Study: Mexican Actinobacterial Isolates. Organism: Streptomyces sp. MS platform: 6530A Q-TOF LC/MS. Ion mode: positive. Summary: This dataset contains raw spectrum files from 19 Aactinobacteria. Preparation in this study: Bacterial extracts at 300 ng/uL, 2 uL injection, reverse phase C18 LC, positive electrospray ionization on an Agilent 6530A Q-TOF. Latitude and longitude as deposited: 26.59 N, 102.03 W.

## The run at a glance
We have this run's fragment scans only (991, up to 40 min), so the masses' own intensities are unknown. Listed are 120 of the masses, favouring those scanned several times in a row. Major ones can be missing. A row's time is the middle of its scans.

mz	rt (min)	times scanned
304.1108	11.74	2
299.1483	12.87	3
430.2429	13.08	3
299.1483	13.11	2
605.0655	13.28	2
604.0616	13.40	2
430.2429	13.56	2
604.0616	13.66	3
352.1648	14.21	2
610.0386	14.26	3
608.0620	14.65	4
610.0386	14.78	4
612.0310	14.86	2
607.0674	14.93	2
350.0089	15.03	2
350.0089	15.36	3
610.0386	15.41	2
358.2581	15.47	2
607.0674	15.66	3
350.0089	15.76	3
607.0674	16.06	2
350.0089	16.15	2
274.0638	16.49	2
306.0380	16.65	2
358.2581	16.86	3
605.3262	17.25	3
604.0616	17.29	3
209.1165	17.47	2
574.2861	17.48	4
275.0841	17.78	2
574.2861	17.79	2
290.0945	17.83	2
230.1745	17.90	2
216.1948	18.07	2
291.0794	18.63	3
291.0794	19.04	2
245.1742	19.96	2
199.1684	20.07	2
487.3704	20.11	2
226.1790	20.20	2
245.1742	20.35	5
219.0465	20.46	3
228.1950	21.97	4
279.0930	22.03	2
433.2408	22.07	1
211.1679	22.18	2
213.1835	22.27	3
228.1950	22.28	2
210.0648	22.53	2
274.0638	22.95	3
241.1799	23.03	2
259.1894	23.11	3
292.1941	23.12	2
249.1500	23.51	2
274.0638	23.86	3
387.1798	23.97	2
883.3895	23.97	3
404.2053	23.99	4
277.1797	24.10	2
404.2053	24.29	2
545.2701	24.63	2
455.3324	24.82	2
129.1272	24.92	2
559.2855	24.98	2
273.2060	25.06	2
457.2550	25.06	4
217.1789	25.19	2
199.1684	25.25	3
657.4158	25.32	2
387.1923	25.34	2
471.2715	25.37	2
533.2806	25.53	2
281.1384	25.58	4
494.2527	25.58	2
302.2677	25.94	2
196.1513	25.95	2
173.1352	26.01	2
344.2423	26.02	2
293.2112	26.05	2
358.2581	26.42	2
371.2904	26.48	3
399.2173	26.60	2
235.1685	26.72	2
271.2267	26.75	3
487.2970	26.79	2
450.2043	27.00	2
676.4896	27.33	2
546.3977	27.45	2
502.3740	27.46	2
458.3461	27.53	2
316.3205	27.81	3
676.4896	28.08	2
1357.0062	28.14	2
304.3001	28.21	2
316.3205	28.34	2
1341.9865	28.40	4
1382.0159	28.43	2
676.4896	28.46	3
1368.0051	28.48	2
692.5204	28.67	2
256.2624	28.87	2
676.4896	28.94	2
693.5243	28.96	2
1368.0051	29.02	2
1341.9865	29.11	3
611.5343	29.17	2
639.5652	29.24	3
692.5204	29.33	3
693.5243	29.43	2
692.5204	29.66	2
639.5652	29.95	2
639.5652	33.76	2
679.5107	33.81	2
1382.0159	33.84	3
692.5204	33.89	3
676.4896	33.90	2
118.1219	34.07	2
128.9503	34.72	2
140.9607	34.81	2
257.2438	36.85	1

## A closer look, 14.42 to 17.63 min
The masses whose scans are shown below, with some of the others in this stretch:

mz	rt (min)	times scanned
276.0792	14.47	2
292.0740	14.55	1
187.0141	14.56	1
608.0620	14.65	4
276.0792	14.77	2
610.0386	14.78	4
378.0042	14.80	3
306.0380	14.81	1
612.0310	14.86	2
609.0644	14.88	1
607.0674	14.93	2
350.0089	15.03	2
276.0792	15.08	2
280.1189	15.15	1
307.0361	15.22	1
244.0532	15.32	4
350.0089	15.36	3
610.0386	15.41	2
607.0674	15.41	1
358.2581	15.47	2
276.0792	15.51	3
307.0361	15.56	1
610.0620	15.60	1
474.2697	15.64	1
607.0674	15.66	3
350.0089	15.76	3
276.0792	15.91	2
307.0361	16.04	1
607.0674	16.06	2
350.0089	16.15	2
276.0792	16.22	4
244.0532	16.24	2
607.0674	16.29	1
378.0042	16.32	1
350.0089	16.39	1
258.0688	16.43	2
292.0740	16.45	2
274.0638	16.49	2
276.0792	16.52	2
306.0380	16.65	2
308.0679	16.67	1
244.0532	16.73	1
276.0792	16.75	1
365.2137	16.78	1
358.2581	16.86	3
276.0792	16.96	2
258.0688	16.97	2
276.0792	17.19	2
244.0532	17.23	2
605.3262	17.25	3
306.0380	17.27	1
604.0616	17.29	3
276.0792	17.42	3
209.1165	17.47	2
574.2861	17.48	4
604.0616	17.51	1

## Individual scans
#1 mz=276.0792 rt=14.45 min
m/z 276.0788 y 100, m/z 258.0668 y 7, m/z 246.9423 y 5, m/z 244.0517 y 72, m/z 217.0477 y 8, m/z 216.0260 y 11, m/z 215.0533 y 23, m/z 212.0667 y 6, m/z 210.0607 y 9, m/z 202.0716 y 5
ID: Likely Collismycin A, COc1cc(-c2ccccn2)nc(C=NO)c1SC (C13H13N3O2S, [M+H]+). This scan alone may not settle the call.
Possible structures for C13H13N3O2S [M+H]+ (probability): 0.73 Collismycin A, COc1cc(-c2ccccn2)nc(C=NO)c1SC | 0.27 other
Fragment ions: 276.0788 precursor | 258.0668 C13H12N3OS+ (H2O lost) | 244.0517 C12H10N3OS+ (CH4O lost)

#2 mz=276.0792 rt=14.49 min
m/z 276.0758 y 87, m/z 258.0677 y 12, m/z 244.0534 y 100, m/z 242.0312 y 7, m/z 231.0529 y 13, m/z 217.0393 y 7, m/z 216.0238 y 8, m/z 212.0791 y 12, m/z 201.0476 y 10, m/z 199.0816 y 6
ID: Precursor loses H2O to 258.0677, CH4O to 244.0534. No formula scored well. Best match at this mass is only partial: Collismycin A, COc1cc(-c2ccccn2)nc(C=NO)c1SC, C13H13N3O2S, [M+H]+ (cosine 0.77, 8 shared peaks).

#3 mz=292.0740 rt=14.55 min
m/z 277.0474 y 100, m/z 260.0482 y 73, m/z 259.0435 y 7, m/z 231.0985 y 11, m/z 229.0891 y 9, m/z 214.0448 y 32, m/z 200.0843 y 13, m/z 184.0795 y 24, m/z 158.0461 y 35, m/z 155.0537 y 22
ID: Ion formula C13H14N3O3S+; adduct and structure open. This scan alone may not settle the call.

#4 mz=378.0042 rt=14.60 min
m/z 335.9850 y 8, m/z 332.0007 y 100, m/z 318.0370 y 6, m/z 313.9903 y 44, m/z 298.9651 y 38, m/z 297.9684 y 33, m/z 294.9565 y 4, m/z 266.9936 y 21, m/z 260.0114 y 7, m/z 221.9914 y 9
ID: Precursor loses CH2O2 to 332.0007, CH2O2 + H2O to 313.9903. Formula candidates: C10H8N3O13+ 0.38; C11H12N3O8S2+ 0.09. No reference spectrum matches.

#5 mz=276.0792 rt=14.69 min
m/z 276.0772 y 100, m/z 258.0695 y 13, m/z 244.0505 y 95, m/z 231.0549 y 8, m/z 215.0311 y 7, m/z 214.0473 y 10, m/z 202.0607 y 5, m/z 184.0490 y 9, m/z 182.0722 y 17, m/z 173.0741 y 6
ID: Likely Collismycin A, COc1cc(-c2ccccn2)nc(C=NO)c1SC (C13H13N3O2S, [M+H]+).

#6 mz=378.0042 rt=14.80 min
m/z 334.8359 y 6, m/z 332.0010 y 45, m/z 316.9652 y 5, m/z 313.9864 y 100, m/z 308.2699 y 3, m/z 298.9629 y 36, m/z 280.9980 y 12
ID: Precursor loses CH2O2 + H2O to 313.9864. Formula candidates: C10H8N3O13+ 0.31; C16H10Cl2N3O4+ 0.14. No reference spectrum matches.

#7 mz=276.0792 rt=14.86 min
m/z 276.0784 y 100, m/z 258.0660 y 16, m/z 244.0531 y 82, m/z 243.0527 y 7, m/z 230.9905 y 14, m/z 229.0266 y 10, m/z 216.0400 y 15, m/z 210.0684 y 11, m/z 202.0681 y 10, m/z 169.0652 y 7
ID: C13H13N3O2S, seen as [M+H]+; assigned to Collismycin A, COc1cc(-c2ccccn2)nc(C=NO)c1SC.
Possible structures for C13H13N3O2S [M+H]+ (probability): 0.97 Collismycin A, COc1cc(-c2ccccn2)nc(C=NO)c1SC | 0.03 other
Fragment ions: 276.0784 precursor | 244.0531 C12H10N3OS+ (CH4O lost) | 210.0684 C9H12N3OS+ (C4H2O lost) | 202.0681 C12H12NS+ (CH2N2O2 lost) | 169.0652 C12H9O+

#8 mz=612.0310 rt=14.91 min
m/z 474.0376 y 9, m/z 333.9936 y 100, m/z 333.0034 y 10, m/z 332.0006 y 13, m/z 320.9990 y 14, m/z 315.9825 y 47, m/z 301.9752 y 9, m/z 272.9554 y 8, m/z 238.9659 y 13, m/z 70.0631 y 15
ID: By mass alone: 70.0631 C4H8N+. Formula candidates: C19H18NO22+ 0.10. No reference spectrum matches.

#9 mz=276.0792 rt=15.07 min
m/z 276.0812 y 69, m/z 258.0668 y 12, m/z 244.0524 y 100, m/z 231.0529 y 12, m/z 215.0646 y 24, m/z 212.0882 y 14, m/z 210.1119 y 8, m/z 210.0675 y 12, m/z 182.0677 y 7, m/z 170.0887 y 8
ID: Tentative: Collismycin A (C13H13N3O2S, [M+H]+), c1ccnc(-c2cc(OC)c(SC)c(C=NO)n2)c1, or a close isomer.
Fragment ions: 276.0812 precursor | 258.0668 C13H12N3OS+ (H2O lost) | 244.0524 C12H10N3OS+ (CH4O lost)

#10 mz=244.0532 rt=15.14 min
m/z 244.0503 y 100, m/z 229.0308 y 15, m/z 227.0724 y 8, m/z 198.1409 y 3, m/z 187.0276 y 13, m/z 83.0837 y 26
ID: Best ion formula, uncertain: C12H10N3OS+. May be an in-source fragment.

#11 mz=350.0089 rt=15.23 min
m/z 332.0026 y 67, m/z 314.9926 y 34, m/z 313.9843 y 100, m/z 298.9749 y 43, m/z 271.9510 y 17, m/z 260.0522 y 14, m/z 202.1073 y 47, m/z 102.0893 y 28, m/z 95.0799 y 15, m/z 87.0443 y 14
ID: Precursor loses 2 H2O to 313.9843. By mass alone: 87.0443 C4H7O2+. No formula scored well. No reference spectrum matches.

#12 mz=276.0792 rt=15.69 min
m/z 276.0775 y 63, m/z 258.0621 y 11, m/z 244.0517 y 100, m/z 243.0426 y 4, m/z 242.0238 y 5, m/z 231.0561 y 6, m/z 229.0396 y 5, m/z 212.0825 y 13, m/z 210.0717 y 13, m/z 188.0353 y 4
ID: Formula C13H13N3O2S, ion [M+H]+. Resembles Collismycin A (COc1cc(-c2ccccn2)nc(C=NO)c1SC) but not peak for peak; possibly an isomer.
Fragment ions: 276.0775 precursor | 244.0517 C12H10N3OS+ (CH4O lost) | 231.0561 C12H11N2OS+ (CH3NO lost)

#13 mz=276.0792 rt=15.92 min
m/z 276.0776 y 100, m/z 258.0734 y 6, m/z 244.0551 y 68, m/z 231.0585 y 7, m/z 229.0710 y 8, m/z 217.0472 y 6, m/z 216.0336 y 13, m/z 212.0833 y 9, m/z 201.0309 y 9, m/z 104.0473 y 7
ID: [M+H]+ of C13H13N3O2S. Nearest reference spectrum Collismycin A, COc1cc(-c2ccccn2)nc(C=NO)c1SC; the fit is partial, so an isomer is as likely. Belongs to Pyridines and derivatives.
Fragment ions: 276.0776 precursor | 244.0551 C12H10N3OS+ (CH4O lost) | 231.0585 C12H11N2OS+ (CH3NO lost)

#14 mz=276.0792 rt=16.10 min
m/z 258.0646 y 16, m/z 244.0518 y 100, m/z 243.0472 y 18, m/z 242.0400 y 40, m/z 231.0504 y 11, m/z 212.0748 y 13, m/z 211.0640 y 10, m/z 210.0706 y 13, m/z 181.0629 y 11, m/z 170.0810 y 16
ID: Formula C13H13N3O2S, ion [M+H]+. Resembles Collismycin A (COc1cc(-c2ccccn2)nc(C=NO)c1SC) but not peak for peak; possibly an isomer.
Fragment ions: 244.0518 C12H10N3OS+ (CH4O lost) | 242.0400 C12H8N3OS+

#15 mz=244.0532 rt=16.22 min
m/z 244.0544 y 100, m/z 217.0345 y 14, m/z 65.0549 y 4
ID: Best ion formula, uncertain: C12H10N3OS+. May be an in-source fragment.

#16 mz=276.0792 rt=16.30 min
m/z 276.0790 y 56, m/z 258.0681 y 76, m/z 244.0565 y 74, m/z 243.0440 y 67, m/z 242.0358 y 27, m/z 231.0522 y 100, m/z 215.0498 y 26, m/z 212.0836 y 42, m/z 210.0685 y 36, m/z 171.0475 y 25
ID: Ion formula C13H14N3O2S+; adduct and structure open. Class: Pyridines and derivatives.
Fragment ions: 276.0790 precursor | 258.0681 C13H12N3OS+ (H2O lost) | 242.0358 C12H8N3OS+ | 210.0685 C9H12N3OS+ (C4H2O lost) | 171.0475 C8H11O2S+

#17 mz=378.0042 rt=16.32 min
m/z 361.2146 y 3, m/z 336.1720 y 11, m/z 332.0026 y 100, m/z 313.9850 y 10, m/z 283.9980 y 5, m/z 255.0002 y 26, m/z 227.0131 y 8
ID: Formula candidates: C10H8N3O13+ 0.25. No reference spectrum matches.

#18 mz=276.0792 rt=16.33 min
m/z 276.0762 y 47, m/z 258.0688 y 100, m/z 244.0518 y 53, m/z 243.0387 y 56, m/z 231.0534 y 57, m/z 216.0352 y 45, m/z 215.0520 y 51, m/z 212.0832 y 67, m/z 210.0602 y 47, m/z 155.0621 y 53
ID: [M+H]+ of C13H13N3O2S; a weak lead is Collismycin A, COc1cc(-c2ccccn2)nc(C=NO)c1SC or something close to it.
Possible structures for C13H13N3O2S [M+H]+ (probability): 0.43 Collismycin A, COc1cc(-c2ccccn2)nc(C=NO)c1SC | 0.05 CSc1c(O)cc(-c2cccc(C)n2)nc1C=NO (in silico) | 0.03 CSc1c(O)cc(-c2cc(C)ccn2)nc1C=NO (in silico) | 0.49 other
Fragment ions: 258.0688 C13H12N3OS+ (H2O lost) | 244.0518 C12H10N3OS+ (CH4O lost) | 210.0602 C10H12NO2S+ (C3H2N2 lost) | 155.0621 C7H11N2S+

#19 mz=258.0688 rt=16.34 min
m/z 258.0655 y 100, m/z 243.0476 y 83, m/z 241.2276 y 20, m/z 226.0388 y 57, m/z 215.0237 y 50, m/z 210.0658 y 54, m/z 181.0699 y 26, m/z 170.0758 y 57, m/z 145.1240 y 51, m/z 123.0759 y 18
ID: Precursor loses CH4S to 210.0658. No formula scored well. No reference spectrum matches.

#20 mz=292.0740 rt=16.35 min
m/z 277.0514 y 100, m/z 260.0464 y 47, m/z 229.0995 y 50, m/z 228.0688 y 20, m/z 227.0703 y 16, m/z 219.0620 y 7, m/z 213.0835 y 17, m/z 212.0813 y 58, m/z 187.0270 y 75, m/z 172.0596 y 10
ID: C13H14N3O3S+; most likely C13H13N3O3S as [M+H]+. No structure assigned. This scan alone may not settle the call.
Possible structures for C13H13N3O3S [M+H]+ (probability): 0.45 Pyrisulfoxin A, COc1cc(-c2ccccn2)nc(C=NO)c1[S+](C)[O-] | 0.03 COSc1c(OC)cc(-c2ccccn2)nc1C=NO | 0.52 other
Fragment ions: 260.0464 C12H10N3O2S+ (CH4O lost) | 212.0813 C12H10N3O+ (CH4O2S lost)

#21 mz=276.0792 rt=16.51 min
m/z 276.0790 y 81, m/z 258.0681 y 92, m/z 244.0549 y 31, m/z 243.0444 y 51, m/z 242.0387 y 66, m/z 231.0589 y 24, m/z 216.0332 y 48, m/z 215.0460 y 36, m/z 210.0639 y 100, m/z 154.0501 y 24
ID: [M+H]+ of C13H13N3O2S; a weak lead is Collismycin A, COc1cc(-c2ccccn2)nc(C=NO)c1SC or something close to it. Class: Pyridines and derivatives.
Possible structures for C13H13N3O2S [M+H]+ (probability): 0.36 Collismycin A, COc1cc(-c2ccccn2)nc(C=NO)c1SC | 0.64 other
Fragment ions: 276.0790 precursor | 258.0681 C13H12N3OS+ (H2O lost) | 244.0549 C12H10N3OS+ (CH4O lost) | 242.0387 C12H8N3OS+ | 231.0589 C12H11N2OS+ (CH3NO lost) | 210.0639 C12H8N3O+

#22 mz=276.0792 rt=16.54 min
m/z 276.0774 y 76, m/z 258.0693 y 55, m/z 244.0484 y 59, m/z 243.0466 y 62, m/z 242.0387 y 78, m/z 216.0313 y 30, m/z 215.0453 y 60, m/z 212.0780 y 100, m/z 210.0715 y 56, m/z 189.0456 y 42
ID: Best ion formula, uncertain: C13H14N3O2S+.

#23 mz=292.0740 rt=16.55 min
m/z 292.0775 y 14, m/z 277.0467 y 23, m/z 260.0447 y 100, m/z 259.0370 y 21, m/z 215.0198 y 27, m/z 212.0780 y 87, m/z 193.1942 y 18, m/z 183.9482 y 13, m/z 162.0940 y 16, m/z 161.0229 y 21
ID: Ion formula C13H14N3O3S+; adduct and structure open. This scan alone may not settle the call. Much of the strong signal is not assigned to this ion.

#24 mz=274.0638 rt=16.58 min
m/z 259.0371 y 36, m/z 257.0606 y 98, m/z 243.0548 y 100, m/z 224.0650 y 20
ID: Best ion formula, uncertain: C13H12N3O2S+. This scan alone may not settle the call. Much of the strong signal is not assigned to this ion.

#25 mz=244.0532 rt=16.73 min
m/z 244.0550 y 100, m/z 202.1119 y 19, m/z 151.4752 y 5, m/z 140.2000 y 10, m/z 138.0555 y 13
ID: Best ion formula, uncertain: C12H10N3OS+. May be an in-source fragment.

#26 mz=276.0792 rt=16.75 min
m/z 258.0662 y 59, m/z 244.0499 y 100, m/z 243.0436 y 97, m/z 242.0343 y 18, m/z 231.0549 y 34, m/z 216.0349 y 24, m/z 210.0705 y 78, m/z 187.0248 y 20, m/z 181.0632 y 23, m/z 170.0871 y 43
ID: Precursor loses H2O to 258.0662, CH3NO to 231.0549. No formula scored well. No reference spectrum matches.

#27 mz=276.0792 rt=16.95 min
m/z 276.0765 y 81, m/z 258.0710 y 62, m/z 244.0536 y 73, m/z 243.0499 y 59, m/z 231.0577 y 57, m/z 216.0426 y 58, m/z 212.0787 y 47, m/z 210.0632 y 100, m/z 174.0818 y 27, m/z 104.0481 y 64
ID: Best ion formula, uncertain: C13H14N3O2S+.

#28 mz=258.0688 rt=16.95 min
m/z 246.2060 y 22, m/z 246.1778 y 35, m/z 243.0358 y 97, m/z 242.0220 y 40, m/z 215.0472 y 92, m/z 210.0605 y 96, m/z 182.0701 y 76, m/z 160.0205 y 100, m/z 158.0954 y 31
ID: Best ion formula, uncertain: C13H12N3OS+. This ion alone may not settle the call.

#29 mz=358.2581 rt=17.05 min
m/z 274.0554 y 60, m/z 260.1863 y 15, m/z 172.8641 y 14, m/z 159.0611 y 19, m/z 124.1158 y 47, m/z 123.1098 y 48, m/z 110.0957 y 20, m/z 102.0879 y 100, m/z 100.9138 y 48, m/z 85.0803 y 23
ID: Best ion formula, uncertain: C19H36NO5+. This scan alone may not settle the call. Much of the strong signal is not assigned to this ion.

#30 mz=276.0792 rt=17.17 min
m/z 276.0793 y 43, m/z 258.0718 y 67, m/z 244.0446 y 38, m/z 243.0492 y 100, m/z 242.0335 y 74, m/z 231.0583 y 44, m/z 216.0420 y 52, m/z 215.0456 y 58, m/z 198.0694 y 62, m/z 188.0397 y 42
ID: Best ion formula, uncertain: C13H14N3O2S+.

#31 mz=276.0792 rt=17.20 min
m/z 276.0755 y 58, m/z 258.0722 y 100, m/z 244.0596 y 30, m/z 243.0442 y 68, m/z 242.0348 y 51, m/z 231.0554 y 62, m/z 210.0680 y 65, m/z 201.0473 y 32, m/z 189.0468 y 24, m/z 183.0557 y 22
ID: Precursor loses CH3NO to 231.0554, C2H5NO2 to 201.0473. No formula scored well. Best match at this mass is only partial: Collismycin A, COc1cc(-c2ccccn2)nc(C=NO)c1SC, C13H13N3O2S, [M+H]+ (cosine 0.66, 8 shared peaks).

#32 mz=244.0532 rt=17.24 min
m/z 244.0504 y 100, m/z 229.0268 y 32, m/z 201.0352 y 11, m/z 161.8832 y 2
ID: C14H11ClNO+; most likely C14H10ClNO as [M+H]+. No structure assigned.
Possible structures for C14H10ClNO [M+H]+ (probability): 0.09 7-chloro-1-methoxybenzo[f]quinoline, COc1ccnc2ccc3c(Cl)cccc3c12 | 0.06 9-chloro-2-methoxyacridine, COc1ccc2nc3ccccc3c(Cl)c2c1 | 0.06 6-chloro-1-methoxyacridine, COc1cccc2nc3cc(Cl)ccc3cc12 | 0.79 other

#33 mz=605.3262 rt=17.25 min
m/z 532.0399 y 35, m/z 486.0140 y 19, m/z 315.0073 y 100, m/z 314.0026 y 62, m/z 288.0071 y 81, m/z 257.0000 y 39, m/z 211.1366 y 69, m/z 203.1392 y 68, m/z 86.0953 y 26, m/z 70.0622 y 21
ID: By mass alone: 86.0953 C5H12N+. No formula scored well. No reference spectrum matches.

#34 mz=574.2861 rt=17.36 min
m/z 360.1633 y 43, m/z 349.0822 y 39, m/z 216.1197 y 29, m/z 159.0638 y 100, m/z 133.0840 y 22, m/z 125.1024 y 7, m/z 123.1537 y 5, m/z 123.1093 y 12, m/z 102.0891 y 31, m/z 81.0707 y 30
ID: Best ion formula, uncertain: C27H44NO12+. This scan alone may not settle the call.
Fragment ions: 360.1633 C16H26NO8+ | 159.0638 C7H11O4+ | 133.0840 C6H13O3+ | 81.0707 C6H9+

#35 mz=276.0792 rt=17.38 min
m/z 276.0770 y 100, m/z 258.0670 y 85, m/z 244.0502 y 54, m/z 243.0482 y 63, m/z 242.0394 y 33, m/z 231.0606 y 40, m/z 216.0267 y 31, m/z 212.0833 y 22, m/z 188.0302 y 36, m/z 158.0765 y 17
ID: [M+H]+ of C13H13N3O2S; a weak lead is Collismycin A, COc1cc(-c2ccccn2)nc(C=NO)c1SC or something close to it.
Possible structures for C13H13N3O2S [M+H]+ (probability): 0.35 Collismycin A, COc1cc(-c2ccccn2)nc(C=NO)c1SC | 0.65 other
Fragment ions: 276.0770 precursor | 258.0670 C13H12N3OS+ (H2O lost) | 242.0394 C12H8N3OS+ | 231.0606 C12H11N2OS+ (CH3NO lost)

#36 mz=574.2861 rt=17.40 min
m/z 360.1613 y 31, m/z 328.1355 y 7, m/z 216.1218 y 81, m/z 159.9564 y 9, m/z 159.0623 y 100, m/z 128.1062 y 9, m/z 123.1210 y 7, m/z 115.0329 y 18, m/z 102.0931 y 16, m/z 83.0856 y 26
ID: Best ion formula, uncertain: C27H44NO12+. This scan alone may not settle the call.
Fragment ions: 216.1218 C10H18NO4+ | 128.1062 C7H14NO+ | 83.0856 C6H11+

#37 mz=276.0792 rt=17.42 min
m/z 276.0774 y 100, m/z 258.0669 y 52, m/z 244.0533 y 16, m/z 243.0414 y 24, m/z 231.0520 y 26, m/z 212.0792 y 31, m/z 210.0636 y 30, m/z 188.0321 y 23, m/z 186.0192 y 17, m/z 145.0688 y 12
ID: [M+H]+ of C13H13N3O2S; a weak lead is Collismycin A, COc1cc(-c2ccccn2)nc(C=NO)c1SC or something close to it. This scan alone may not settle the call.
Possible structures for C13H13N3O2S [M+H]+ (probability): 0.39 Collismycin A, COc1cc(-c2ccccn2)nc(C=NO)c1SC | 0.61 other
Fragment ions: 276.0774 precursor | 258.0669 C13H12N3OS+ (H2O lost) | 244.0533 C12H10N3OS+ (CH4O lost) | 212.0792 C12H10N3O+ (CH4OS lost) | 210.0636 C12H8N3O+

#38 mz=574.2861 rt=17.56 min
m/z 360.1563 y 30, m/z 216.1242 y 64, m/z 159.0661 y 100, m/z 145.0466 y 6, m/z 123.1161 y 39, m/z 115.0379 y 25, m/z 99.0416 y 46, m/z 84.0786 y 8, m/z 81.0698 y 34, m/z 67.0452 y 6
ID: Best ion formula, uncertain: C27H44NO12+. This scan alone may not settle the call.
Fragment ions: 216.1242 C10H18NO4+ | 159.0661 C7H11O4+ | 123.1161 C9H15+ | 115.0379 C5H7O3+ | 81.0698 C6H9+

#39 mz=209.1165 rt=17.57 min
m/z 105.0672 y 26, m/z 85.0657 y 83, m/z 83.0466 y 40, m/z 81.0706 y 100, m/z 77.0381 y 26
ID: Best ion formula, uncertain: C12H17O3+. This scan alone may not settle the call.
Possible structures for C12H16O3 [M+H]+ (probability): 0.04 2,6,8-trimethyl-10-oxatricyclo[5.2.1.02,6]decane-3,5-dione, CC1CC2OC1C1(C)C(=O)CC(=O)C21C | 0.03 2,6-dimethyl-11-oxatricyclo[5.3.1.02,6]undecane-3,5-dione, CC12C(=O)CC(=O)C1(C)C1CCCC2O1 | 0.03 3,8-dimethyl-9-hydroxy-cyclodeca-3,5-diene-1,2-diketone, CC1=CC=CCC(C)C(O)CC(=O)C1=O | 0.90 other
Fragment ions: 85.0657 C5H9O+ | 81.0706 C6H9+ | 77.0381 C6H5+

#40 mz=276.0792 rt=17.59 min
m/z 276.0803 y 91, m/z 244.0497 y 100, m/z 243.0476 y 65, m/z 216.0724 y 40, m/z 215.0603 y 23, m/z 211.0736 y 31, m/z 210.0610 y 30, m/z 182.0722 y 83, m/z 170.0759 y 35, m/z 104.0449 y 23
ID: Best ion formula, uncertain: C13H14N3O2S+.

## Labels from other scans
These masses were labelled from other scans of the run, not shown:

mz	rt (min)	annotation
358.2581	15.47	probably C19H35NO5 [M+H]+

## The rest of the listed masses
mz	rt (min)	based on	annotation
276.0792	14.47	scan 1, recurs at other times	likely Collismycin A, C13H13N3O2S [M+H]+ (perhaps background, or a peak's tail)
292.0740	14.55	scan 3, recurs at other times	probably C13H14N3O3S+ (perhaps background, or a peak's tail)
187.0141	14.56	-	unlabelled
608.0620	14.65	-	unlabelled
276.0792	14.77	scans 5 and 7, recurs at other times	likely Collismycin A, C13H13N3O2S [M+H]+ (perhaps background, or a peak's tail)
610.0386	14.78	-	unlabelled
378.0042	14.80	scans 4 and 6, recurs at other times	unlabelled (perhaps background, or a peak's tail)
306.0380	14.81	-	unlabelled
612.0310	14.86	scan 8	unlabelled
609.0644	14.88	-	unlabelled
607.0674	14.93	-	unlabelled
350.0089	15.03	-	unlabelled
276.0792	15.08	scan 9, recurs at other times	tentatively Collismycin A or an isomer, C13H13N3O2S [M+H]+ (perhaps background, or a peak's tail)
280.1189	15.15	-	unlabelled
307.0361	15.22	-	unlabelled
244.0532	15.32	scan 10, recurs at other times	tentatively C12H10N3OS+ (perhaps background, or a peak's tail)
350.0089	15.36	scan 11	unlabelled
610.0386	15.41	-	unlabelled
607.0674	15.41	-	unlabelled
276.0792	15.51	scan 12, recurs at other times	tentatively Collismycin A or an isomer, C13H13N3O2S [M+H]+ (perhaps background, or a peak's tail)
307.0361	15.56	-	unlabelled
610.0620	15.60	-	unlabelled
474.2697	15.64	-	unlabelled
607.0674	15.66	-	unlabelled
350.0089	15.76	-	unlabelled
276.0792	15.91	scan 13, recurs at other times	tentatively Collismycin A or an isomer, C13H13N3O2S [M+H]+ (perhaps background, or a peak's tail)
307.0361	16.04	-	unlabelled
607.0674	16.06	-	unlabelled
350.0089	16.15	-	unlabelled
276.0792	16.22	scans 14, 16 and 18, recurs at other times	tentatively Collismycin A or an isomer, C13H13N3O2S [M+H]+ (perhaps background, or a peak's tail)
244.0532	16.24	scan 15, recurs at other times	tentatively C12H10N3OS+ (perhaps background, or a peak's tail)
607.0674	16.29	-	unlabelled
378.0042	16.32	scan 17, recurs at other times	unlabelled (perhaps background, or a peak's tail)
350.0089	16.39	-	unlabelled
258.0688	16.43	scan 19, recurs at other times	unlabelled (perhaps background, or a peak's tail)
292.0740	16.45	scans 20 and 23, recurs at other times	probably C13H13N3O3S [M+H]+ (perhaps background, or a peak's tail)
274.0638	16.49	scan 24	tentatively C13H12N3O2S+ (the spectrum may be mixed)
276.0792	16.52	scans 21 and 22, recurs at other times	tentatively Collismycin A or an isomer, C13H13N3O2S [M+H]+ (perhaps background, or a peak's tail)
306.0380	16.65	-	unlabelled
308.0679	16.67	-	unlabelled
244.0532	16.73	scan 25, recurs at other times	tentatively C12H10N3OS+ (perhaps background, or a peak's tail)
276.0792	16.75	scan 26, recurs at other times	unlabelled (perhaps background, or a peak's tail)
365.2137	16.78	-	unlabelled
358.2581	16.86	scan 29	tentatively C19H36NO5+ (the spectrum may be mixed)
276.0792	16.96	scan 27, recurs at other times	tentatively C13H14N3O2S+ (perhaps background, or a peak's tail)
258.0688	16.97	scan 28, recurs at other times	tentatively C13H12N3OS+ (perhaps background, or a peak's tail)
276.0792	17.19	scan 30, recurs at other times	tentatively C13H14N3O2S+ (perhaps background, or a peak's tail)
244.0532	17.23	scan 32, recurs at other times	probably C14H10ClNO [M+H]+ (perhaps background, or a peak's tail)
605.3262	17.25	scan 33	unlabelled
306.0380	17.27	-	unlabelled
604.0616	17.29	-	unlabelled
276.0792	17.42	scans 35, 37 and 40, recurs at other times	tentatively Collismycin A or an isomer, C13H13N3O2S [M+H]+ (perhaps background, or a peak's tail)
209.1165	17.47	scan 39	tentatively C12H17O3+
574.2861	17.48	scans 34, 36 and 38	tentatively C27H44NO12+
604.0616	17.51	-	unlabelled